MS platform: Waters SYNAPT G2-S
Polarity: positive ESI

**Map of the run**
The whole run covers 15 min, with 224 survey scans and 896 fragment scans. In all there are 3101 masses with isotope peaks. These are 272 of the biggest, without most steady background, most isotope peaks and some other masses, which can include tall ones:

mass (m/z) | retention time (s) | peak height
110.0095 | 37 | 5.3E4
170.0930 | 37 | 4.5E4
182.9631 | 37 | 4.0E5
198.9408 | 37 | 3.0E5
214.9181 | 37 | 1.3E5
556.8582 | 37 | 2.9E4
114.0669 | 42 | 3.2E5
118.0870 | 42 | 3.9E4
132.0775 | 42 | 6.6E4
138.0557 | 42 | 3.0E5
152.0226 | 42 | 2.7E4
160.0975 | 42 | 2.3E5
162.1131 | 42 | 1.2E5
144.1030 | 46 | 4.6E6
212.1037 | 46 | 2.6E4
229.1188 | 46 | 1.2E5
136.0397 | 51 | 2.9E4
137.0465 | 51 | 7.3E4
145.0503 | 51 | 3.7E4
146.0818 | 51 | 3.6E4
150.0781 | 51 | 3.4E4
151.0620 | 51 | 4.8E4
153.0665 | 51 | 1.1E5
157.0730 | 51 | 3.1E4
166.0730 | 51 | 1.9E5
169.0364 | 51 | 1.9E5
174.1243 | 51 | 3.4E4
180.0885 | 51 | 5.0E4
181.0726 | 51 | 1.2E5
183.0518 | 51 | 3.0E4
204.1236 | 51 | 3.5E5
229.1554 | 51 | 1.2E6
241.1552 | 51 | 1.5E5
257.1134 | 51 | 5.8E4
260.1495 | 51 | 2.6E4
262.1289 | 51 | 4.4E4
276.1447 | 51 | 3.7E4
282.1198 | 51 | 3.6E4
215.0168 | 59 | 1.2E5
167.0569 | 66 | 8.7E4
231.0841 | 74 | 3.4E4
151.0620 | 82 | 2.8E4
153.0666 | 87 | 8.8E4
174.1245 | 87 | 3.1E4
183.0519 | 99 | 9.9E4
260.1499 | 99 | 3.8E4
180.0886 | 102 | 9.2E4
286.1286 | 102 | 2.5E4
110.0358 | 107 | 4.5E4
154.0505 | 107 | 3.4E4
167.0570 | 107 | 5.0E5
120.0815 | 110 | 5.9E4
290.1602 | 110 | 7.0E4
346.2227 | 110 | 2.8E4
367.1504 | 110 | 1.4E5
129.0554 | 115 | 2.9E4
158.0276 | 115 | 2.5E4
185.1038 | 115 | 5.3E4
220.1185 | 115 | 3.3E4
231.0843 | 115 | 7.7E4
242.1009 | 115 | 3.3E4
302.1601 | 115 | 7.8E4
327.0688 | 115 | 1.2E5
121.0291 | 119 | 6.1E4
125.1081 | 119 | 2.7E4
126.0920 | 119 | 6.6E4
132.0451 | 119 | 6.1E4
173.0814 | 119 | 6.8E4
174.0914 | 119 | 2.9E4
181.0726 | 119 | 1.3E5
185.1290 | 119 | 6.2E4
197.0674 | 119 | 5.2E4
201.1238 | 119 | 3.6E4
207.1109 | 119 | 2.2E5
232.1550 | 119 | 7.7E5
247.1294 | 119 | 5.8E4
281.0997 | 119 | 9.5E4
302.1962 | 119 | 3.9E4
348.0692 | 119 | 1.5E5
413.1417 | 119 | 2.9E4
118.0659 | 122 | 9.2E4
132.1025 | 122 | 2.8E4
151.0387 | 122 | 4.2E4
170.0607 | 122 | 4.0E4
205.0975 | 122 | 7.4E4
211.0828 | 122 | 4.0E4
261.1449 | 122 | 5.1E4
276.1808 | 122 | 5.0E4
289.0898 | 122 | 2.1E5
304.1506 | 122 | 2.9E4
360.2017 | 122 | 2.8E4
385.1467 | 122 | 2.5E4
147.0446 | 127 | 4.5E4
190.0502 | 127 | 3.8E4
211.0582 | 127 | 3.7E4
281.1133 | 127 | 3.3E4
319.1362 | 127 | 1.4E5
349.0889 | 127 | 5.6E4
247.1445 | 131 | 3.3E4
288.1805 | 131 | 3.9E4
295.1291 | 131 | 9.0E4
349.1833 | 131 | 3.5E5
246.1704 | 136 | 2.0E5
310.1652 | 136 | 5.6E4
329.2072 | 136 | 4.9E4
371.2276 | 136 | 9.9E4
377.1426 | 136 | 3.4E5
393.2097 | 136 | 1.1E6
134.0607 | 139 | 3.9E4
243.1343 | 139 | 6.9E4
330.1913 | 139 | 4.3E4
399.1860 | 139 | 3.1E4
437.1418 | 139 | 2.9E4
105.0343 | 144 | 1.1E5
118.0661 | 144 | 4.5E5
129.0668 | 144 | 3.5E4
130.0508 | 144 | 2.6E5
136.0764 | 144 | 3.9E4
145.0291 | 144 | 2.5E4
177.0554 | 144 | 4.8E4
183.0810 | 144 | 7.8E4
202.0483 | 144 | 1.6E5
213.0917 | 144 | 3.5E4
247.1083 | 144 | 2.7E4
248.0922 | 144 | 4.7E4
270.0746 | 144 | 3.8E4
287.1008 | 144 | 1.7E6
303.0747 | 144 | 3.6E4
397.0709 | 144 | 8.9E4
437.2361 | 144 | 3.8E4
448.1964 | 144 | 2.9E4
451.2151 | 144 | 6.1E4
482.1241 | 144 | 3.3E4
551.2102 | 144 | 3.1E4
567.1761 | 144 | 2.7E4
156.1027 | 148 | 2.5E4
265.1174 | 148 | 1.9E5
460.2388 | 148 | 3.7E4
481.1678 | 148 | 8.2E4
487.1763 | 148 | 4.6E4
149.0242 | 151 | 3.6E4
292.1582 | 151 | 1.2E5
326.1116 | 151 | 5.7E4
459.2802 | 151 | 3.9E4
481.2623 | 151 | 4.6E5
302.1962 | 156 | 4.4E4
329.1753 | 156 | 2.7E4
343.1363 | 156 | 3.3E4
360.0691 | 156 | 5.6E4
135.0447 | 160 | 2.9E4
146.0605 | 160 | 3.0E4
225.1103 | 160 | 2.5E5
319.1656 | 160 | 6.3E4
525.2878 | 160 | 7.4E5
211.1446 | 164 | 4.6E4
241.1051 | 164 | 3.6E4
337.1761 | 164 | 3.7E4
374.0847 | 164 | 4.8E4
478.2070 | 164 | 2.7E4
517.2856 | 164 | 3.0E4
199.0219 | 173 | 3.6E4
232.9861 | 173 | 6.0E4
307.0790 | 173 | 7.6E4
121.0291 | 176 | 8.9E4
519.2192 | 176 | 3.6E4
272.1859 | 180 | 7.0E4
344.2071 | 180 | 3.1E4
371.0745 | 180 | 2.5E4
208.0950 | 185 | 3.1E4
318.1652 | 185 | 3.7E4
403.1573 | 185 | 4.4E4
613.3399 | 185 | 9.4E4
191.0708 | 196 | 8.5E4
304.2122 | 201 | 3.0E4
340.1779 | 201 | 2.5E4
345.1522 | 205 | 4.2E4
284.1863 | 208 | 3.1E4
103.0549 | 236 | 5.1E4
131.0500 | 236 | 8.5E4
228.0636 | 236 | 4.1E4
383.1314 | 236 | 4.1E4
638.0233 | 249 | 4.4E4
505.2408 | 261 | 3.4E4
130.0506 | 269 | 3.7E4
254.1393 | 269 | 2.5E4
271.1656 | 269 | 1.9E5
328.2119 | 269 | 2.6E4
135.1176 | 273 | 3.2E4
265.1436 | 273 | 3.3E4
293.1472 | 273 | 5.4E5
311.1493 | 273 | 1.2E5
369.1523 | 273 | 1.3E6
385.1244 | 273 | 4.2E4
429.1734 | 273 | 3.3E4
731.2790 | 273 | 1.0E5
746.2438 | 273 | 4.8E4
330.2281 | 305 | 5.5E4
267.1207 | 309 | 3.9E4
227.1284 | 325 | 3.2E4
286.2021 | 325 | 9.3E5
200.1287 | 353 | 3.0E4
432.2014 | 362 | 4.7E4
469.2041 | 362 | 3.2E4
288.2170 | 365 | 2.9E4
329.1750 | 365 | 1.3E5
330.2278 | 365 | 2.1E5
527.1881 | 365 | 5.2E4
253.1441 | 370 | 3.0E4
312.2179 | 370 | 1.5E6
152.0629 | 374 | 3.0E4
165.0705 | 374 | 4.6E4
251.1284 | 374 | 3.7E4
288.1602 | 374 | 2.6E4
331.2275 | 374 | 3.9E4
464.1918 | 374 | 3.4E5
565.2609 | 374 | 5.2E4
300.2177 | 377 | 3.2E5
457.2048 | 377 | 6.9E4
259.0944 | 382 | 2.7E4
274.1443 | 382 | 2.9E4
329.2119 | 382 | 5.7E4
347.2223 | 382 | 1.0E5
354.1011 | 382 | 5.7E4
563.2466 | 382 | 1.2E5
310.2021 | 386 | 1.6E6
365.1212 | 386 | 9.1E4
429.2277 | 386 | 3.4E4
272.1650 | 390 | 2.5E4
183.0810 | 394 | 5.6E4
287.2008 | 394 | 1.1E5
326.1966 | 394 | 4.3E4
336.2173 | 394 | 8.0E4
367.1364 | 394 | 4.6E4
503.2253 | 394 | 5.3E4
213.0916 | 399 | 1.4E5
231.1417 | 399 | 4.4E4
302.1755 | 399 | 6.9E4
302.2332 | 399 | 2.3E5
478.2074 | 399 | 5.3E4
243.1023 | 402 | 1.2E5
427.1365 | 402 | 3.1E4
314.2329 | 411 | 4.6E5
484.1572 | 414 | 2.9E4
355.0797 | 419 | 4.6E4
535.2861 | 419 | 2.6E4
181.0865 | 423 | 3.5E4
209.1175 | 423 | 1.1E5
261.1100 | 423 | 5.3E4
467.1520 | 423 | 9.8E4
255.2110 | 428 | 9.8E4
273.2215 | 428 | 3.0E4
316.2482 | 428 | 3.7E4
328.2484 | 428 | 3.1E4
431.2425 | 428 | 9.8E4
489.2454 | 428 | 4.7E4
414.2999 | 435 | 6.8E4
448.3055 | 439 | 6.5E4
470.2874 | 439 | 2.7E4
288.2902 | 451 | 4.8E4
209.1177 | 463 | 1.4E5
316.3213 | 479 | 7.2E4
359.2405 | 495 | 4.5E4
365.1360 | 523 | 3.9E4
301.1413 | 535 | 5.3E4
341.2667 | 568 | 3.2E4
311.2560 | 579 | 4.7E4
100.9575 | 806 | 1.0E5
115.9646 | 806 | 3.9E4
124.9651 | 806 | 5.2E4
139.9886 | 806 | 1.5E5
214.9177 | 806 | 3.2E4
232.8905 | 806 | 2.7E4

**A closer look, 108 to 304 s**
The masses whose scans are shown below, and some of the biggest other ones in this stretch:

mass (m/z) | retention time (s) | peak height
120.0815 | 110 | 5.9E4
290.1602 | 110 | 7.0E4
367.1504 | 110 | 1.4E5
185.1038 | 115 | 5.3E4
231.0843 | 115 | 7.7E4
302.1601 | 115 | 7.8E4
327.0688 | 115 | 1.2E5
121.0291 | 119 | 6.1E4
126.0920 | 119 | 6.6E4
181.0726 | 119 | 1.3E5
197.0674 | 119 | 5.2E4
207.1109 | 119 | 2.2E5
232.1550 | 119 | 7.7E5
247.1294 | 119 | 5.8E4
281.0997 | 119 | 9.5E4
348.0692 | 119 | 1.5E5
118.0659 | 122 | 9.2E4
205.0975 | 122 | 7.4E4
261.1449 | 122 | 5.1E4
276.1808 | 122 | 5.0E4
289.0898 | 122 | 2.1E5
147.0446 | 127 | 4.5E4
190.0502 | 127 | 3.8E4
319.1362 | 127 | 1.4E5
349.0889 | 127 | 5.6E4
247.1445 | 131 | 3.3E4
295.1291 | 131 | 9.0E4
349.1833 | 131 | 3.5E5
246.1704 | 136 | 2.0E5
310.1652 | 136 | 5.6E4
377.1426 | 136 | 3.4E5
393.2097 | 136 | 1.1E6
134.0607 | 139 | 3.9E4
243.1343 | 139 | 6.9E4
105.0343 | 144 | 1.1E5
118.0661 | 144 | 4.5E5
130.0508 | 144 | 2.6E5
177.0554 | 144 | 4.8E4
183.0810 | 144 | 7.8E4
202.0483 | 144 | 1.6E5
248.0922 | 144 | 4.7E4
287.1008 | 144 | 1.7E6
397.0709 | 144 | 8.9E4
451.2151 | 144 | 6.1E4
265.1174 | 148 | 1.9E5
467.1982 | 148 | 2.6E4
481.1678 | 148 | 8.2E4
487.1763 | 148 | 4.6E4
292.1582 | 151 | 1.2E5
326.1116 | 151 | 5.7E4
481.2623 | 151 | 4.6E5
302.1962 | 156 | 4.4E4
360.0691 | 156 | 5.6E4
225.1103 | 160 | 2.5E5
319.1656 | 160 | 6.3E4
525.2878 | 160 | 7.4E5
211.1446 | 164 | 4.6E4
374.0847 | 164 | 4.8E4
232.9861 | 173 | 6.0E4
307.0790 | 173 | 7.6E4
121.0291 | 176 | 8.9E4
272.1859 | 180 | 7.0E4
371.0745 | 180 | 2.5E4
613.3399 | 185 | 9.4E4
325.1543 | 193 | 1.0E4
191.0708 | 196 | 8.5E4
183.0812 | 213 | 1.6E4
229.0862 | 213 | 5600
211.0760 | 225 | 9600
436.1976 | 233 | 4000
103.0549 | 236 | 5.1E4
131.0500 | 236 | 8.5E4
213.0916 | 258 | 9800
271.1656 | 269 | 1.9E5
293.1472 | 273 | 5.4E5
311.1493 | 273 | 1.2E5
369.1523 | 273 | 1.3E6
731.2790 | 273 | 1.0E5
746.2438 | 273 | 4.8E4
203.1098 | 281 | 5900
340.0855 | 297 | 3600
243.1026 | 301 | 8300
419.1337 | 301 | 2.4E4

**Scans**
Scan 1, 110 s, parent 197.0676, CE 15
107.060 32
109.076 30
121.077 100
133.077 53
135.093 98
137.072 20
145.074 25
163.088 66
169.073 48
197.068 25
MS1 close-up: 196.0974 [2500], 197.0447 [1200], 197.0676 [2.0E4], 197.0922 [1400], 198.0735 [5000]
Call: Precursor loses CO to 169.073. Low-mass fragments fit 109.076 C6H9N2+.

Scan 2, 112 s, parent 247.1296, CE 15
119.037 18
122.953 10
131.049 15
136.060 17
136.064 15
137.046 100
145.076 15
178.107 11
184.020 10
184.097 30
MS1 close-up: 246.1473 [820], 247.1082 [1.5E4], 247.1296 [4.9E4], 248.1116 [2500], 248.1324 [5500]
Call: Best ion formula, uncertain: C10H19N2O5+. A better scan would help confirm this. Confidence 0.64.
Assigned peaks: 131.049 C9H7O+; 136.060 C4H10NO4+; 145.076 C9H9N2+; 178.107 C7H16NO4+; 184.097 C9H14NO3+

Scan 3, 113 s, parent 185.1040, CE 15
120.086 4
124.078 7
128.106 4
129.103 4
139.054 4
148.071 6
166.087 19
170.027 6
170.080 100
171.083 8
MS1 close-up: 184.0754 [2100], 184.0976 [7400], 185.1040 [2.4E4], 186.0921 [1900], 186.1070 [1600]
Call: Ion formula C7H13N4O2+; adduct and structure open. A better scan would help confirm this. Confidence 0.94.
Assigned peaks: 129.103 C6H13N2O+

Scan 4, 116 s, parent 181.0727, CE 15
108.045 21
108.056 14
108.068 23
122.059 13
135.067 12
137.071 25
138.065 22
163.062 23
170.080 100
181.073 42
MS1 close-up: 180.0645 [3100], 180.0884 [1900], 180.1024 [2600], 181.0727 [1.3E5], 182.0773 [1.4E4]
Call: Best ion formula, uncertain: C7H9N4O2+. Confidence 0.69.
Assigned peaks: 108.045 C6H6NO+; 108.056 C5H6N3+; 135.067 C6H7N4+; 138.065 C6H8N3O+; 163.062 C7H7N4O+; 181.073 C7H9N4O2+ (precursor)

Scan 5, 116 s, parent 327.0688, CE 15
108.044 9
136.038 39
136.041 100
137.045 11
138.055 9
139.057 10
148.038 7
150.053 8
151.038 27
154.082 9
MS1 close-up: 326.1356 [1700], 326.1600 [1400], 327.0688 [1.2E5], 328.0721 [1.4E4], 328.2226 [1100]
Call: Precursor loses C6H8O6 to 151.038.

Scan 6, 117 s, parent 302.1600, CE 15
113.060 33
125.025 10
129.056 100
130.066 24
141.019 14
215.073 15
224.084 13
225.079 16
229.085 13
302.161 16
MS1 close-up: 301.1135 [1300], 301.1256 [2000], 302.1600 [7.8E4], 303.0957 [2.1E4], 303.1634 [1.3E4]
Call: Best ion formula, uncertain: C14H24NO6+. A better scan would help confirm this. Confidence 0.80.
Assigned peaks: 113.060 C6H9O2+; 125.025 C6H5O3+; 129.056 C6H9O3+; 130.066 C9H8N+; 141.019 C6H5O4+; 302.161 C14H24NO6+ (precursor)

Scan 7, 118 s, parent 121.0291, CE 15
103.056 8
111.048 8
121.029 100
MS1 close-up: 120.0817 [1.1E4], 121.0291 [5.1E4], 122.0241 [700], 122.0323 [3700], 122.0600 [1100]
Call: Ion formula C7H5O2+; adduct and structure open. Possibly formed in the source.

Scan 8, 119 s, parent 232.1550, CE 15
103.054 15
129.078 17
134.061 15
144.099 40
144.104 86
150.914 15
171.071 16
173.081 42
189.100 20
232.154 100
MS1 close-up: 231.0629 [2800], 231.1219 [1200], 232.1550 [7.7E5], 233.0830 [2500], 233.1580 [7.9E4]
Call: Best ion formula, uncertain: C11H22NO4+. A better scan would help confirm this.

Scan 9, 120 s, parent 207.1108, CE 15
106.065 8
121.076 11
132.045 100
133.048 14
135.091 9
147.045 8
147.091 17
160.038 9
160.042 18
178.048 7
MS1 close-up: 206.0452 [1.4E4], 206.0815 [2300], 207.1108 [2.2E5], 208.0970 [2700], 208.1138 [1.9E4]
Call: Best ion formula, uncertain: C11H15N2O2+. The call may need more than this one scan. Confidence 0.53.
Assigned peaks: 106.065 C7H8N+; 121.076 C7H9N2+; 132.045 C8H6NO+; 135.091 C8H11N2+; 147.045 C9H7O2+; 147.091 C9H11N2+

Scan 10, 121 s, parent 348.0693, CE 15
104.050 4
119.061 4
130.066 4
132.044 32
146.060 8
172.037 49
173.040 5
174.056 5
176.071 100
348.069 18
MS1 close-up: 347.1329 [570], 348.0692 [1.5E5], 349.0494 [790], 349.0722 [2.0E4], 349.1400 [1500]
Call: Likely formula C14H15NO8 ([M+Na]+, ion C14H15NNaO8+). Confidence 0.72. Class: Organooxygen compounds. A better scan would help confirm this.
Assigned peaks: 130.066 C9H8N+; 132.044 C8H6NO+; 146.060 C9H8NO+; 172.037 C8H7NNaO2+; 174.056 C10H8NO2+; 176.071 C10H10NO2+; 348.069 C14H15NNaO8+ (precursor)

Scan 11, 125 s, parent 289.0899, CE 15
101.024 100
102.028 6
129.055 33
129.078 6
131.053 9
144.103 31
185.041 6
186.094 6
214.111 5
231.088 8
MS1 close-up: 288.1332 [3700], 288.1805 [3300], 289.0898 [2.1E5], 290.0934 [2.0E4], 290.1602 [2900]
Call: Best ion formula, uncertain: C10H18NaO8+. A better scan would help confirm this. Confidence 0.79.
Assigned peaks: 101.024 C4H5O3+; 129.055 C6H9O3+; 185.041 C6H10NaO5+; 231.088 C10H15O6+

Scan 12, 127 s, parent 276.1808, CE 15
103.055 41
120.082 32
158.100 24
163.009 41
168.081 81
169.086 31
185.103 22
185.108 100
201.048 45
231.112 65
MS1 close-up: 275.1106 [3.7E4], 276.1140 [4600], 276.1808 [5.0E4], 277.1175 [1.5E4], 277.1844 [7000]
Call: Low-mass fragments fit 120.082 C8H10N+.

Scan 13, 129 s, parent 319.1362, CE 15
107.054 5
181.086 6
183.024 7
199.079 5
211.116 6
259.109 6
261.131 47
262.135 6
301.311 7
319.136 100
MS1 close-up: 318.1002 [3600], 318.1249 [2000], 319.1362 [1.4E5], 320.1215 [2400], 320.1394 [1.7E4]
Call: Best ion formula, uncertain: C12H24NaO8+. Confidence 0.60.
Assigned peaks: 181.086 C10H13O3+; 319.136 C12H24NaO8+ (precursor)

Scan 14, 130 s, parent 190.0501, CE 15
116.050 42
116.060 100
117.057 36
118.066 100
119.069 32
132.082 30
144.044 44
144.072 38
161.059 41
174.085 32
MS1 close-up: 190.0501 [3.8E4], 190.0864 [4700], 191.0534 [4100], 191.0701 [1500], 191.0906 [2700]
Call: Best ion formula, uncertain: C10H8NO3+. Much of the strong signal is not assigned to this ion.

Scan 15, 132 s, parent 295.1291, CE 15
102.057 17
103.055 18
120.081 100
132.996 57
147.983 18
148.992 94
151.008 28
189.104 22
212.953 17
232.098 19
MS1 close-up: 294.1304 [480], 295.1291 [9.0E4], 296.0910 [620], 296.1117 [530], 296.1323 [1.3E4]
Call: Best ion formula, uncertain: C14H19N2O5+. Much of the strong signal is not assigned to this ion.

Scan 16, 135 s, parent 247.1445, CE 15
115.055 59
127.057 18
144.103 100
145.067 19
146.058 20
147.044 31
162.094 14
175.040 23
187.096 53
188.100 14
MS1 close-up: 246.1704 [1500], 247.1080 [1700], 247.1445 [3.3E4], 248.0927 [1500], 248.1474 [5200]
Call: Low-mass fragments fit 115.055 C9H7+.

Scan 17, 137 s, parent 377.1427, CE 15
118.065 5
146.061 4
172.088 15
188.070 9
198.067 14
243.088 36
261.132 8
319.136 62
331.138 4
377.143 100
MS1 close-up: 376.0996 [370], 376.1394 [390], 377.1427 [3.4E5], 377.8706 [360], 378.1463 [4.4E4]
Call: Ion formula C17H21N4O6+; adduct and structure open. Confidence 0.96. Class: Pteridines and derivatives. A better scan would help confirm this.
Assigned peaks: 118.065 C8H8N+; 146.061 C9H8NO+; 172.088 C10H10N3+; 188.070 C11H10NO2+; 198.067 C11H8N3O+; 331.138 C16H19N4O4+; 377.143 C17H21N4O6+ (precursor)

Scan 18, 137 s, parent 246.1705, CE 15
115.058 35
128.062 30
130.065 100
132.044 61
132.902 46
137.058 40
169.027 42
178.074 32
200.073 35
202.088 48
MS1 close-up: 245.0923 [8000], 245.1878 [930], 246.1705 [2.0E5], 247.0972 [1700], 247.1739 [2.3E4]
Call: Best ion formula, uncertain: C12H24NO4+. A better scan would help confirm this. Much of the strong signal is not assigned to this ion.

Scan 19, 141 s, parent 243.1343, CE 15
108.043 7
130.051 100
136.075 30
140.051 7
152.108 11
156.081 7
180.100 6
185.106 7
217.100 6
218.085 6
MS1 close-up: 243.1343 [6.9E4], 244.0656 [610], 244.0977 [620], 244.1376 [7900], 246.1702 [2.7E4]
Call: Likely formula C11H18N2O4 ([M+H]+, ion C11H19N2O4+). Confidence 0.88. Class: Carboxylic acids and derivatives. A better scan would help confirm this.
Ranked candidates for C11H18N2O4 [M+H]+: C=CCCCC(=O)NC(CCC(N)=O)C(=O)O (in silico): 0.15; something else: 0.85
Assigned peaks: 108.043 C6H6NO+; 130.051 C5H8NO3+; 136.075 C8H10NO+; 140.051 C10H6N+; 152.108 C9H14NO+

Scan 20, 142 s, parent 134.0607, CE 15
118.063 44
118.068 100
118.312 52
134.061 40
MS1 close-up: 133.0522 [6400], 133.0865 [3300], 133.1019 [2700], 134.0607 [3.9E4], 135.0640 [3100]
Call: Ion formula C8H8NO+; adduct and structure open. A better scan would help confirm this. Much of the strong signal is not assigned to this ion.

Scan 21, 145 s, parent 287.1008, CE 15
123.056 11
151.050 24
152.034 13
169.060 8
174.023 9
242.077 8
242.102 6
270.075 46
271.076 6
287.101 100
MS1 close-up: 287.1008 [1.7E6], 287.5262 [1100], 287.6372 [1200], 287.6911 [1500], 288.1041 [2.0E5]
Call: Tentatively Phenylacetylglutamine, NC(=O)CCC(NC(=O)Cc1ccccc1)C(=O)O or a related isomer (C13H16N2O4, [M+Na]+). Confidence 0.69. Class: Carboxylic acids and derivatives.
Ranked candidates for C13H16N2O4 [M+Na]+: Phenylacetylglutamine, NC(=O)CCC(NC(=O)Cc1ccccc1)C(=O)O: 0.34; something else: 0.66
Assigned peaks: 123.056 C6H7N2O+; 151.050 C7H7N2O2+; 152.034 C7H6NO3+; 242.077 C12H13NNaO3+; 270.075 C13H13NNaO4+; 287.101 C13H16N2NaO4+ (precursor)

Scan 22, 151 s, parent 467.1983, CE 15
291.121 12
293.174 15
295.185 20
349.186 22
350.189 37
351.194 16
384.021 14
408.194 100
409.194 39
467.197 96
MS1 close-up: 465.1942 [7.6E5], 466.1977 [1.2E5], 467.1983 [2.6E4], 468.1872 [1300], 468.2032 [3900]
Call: Ranked ion formulas (unconfirmed): C24H30F3N2O2S+ 0.42.

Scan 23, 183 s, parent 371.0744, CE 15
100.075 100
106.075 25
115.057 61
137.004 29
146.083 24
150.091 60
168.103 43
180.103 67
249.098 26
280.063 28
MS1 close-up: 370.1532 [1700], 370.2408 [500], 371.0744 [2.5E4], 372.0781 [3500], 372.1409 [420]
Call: Unknown.

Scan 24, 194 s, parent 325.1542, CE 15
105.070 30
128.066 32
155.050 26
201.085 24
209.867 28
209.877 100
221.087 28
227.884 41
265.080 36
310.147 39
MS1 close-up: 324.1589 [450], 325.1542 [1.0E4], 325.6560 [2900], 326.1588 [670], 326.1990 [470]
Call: Low-mass fragments fit 105.070 C8H9+.

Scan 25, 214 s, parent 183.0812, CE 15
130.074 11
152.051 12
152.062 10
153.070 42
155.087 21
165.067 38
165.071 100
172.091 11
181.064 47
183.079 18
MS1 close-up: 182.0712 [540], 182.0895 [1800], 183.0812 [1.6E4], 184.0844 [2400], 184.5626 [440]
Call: Best ion formula, uncertain: C13H11O+. Confidence 0.82.
Ranked candidates for C13H10O [M+H]+: Xanthene, c1ccc2c(c1)Cc1ccccc1O2: 0.28; Fluorenol, OC1c2ccccc2-c2ccccc21: 0.14; something else: 0.58
Assigned peaks: 153.070 C12H9+; 165.071 C13H9+; 183.079 C13H11O+ (precursor)

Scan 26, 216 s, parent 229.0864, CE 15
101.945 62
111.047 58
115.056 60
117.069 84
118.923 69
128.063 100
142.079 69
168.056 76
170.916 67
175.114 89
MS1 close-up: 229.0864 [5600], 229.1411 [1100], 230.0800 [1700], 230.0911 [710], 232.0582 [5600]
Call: Best ion formula, uncertain: C14H13O3+. Much of the strong signal is not assigned to this ion.

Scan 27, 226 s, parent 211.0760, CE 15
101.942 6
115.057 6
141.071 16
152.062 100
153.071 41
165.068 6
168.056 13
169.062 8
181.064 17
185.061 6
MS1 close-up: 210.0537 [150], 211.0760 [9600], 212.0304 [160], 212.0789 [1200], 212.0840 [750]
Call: Ion formula C14H11O2+; adduct and structure open. Confidence 0.92.
Assigned peaks: 141.071 C11H9+; 153.071 C12H9+; 181.064 C13H9O+; 185.061 C12H9O2+

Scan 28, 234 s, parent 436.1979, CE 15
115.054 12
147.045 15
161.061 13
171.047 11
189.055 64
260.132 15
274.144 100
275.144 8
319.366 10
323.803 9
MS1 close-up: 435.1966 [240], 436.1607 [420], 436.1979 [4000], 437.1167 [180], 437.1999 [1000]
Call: Likely formula C22H29NO8 ([M+H]+, ion C22H30NO8+). A better scan would help confirm this. Confidence 0.90.
Assigned peaks: 115.054 C9H7+; 147.045 C9H7O2+; 161.061 C10H9O2+; 189.055 C11H9O3+; 274.144 C16H20NO3+; 275.144 C20H19O+

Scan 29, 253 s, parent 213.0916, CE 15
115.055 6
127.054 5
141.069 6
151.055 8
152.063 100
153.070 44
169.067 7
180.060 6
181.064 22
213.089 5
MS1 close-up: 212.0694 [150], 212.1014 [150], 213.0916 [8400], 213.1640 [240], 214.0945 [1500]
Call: Ion formula C14H13O2+; adduct and structure open. Confidence 1.00. Class: Phenols.
Assigned peaks: 115.055 C9H7+; 127.054 C10H7+; 141.069 C11H9+; 151.055 C12H7+; 153.070 C12H9+; 181.064 C13H9O+; 213.089 C14H13O2+ (precursor)

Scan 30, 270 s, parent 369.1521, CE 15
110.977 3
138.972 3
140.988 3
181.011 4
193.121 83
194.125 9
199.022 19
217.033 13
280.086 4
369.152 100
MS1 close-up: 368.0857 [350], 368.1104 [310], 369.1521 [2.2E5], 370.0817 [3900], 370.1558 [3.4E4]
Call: Likely formula C16H26O8 ([M+Na]+, ion C16H26NaO8+). Confidence 0.91.
Assigned peaks: 181.011 C6H6NaO5+; 193.121 C10H18NaO2+; 199.022 C6H8NaO6+; 369.152 C16H26NaO8+ (precursor)

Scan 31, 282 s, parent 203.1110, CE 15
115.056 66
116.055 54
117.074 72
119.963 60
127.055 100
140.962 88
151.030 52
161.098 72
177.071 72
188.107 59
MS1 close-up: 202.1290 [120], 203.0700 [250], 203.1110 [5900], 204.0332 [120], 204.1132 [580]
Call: Not annotated.

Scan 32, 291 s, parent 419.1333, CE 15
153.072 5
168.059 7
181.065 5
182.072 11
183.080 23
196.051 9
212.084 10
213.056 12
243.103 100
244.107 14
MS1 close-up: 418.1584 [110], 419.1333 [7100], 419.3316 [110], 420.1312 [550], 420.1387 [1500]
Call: Best ion formula, uncertain: C21H23O9+. Confidence 0.78.
Assigned peaks: 181.065 C13H9O+; 183.080 C13H11O+; 213.056 C13H9O3+; 243.103 C15H15O3+

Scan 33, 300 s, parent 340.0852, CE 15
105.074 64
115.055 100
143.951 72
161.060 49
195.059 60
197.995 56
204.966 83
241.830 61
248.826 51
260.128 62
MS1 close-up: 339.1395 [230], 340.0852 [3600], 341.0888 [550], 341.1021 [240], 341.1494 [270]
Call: Precursor loses SO3 to 260.128. Low-mass fragments fit 115.055 C9H7+.

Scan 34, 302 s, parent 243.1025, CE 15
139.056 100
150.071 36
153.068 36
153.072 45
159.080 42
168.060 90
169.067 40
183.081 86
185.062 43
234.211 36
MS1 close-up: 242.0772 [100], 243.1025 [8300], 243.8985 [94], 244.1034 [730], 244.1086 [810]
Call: Elutes with scan 32, which has this ion among its fragments, so it may be a piece formed before the scan. Going by this scan only: Precursor loses C2H4O2 to 183.081.

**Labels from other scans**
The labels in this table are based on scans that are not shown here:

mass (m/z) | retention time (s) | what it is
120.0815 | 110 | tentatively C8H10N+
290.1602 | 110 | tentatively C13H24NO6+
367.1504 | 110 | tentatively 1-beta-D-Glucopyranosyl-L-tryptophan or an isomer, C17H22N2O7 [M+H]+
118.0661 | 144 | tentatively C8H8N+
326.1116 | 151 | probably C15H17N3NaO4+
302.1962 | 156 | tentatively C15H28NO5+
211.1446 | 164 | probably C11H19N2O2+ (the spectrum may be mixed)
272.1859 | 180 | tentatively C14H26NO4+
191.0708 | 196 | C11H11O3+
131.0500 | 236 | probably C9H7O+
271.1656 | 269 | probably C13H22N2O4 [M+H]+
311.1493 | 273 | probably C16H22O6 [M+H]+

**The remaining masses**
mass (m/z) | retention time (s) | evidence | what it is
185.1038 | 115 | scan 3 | probably C7H13N4O2+
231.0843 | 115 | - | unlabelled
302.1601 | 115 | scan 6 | tentatively C14H24NO6+
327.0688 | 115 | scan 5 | unlabelled
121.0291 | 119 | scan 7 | probably C7H5O2+
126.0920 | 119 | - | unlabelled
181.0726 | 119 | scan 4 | tentatively C7H9N4O2+
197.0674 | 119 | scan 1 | unlabelled
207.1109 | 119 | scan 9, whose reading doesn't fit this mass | unlabelled
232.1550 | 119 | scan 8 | tentatively C11H22NO4+
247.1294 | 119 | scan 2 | tentatively C10H19N2O5+
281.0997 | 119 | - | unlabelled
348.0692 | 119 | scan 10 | probably C14H15NO8 [M+Na]+
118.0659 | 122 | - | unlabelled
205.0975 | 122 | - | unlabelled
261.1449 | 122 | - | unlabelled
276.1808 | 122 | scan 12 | unlabelled
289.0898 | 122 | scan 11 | tentatively C10H18NaO8+
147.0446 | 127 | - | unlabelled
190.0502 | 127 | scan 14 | tentatively C10H8NO3+ (the spectrum may be mixed)
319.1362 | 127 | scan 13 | tentatively C12H24NaO8+
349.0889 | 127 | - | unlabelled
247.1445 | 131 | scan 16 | unlabelled
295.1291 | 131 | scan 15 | tentatively C14H19N2O5+ (the spectrum may be mixed)
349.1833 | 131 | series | probably a PEG-type polymer or detergent, in a series 44.026 Da apart in neutral mass
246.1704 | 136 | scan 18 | tentatively C12H24NO4+ (the spectrum may be mixed)
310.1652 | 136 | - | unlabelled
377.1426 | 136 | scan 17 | probably C17H21N4O6+
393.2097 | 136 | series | probably a PEG-type polymer or detergent, in a series 44.026 Da apart in neutral mass
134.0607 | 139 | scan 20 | probably C8H8NO+ (the spectrum may be mixed)
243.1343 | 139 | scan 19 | probably C11H18N2O4 [M+H]+
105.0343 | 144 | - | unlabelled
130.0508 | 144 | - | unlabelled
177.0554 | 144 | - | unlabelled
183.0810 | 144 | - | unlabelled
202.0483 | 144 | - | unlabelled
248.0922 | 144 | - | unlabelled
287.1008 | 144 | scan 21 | tentatively Phenylacetylglutamine or an isomer, C13H16N2O4 [M+Na]+
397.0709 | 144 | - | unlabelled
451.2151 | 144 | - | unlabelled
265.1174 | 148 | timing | probably [M+H]+ of the molecule that gives 287.1008 (tentatively Phenylacetylglutamine or an isomer)
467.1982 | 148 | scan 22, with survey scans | probably an isotope peak of 465.1942
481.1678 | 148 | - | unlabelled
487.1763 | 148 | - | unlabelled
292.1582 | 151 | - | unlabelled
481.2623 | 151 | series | probably a PEG-type polymer or detergent, in a series 44.026 Da apart in neutral mass
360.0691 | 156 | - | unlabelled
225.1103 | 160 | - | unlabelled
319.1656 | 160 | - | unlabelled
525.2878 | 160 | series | probably a PEG-type polymer or detergent, in a series 44.026 Da apart in neutral mass
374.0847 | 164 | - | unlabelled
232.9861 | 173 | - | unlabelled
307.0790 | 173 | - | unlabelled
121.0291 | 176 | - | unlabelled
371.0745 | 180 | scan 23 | unlabelled
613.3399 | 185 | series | probably a PEG-type polymer or detergent, in a series 44.026 Da apart in neutral mass
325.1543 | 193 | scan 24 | unlabelled
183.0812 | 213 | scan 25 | tentatively C13H11O+
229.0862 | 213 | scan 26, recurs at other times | tentatively C14H13O3+ (the spectrum may be mixed) (perhaps background, or a peak's tail)
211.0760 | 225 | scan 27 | C14H11O2+
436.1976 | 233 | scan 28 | probably C22H29NO8 [M+H]+
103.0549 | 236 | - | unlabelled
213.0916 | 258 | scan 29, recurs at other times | C14H13O2+ (perhaps background, or a peak's tail)
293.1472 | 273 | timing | probably [M+Na]+ of the molecule that gives 271.1656 (C13H22N2O4)
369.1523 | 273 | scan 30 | probably C16H26O8 [M+Na]+
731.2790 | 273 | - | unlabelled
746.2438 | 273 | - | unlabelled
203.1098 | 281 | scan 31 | unlabelled
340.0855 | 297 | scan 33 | unlabelled
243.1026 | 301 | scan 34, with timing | probably an in-source fragment of the molecule that gives 419.1337 (tentatively C21H23O9+)
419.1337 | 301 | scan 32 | tentatively C21H23O9+

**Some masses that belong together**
- At 144 s, 2 masses probably come from one molecule, tentatively Phenylacetylglutamine or an isomer (C13H16N2O4): 287.1008 [M+Na]+ and 265.1174 [M+H]+.
- At 269 s, 2 masses probably come from one molecule, C13H22N2O4: 271.1656 [M+H]+ and 293.1472 [M+Na]+.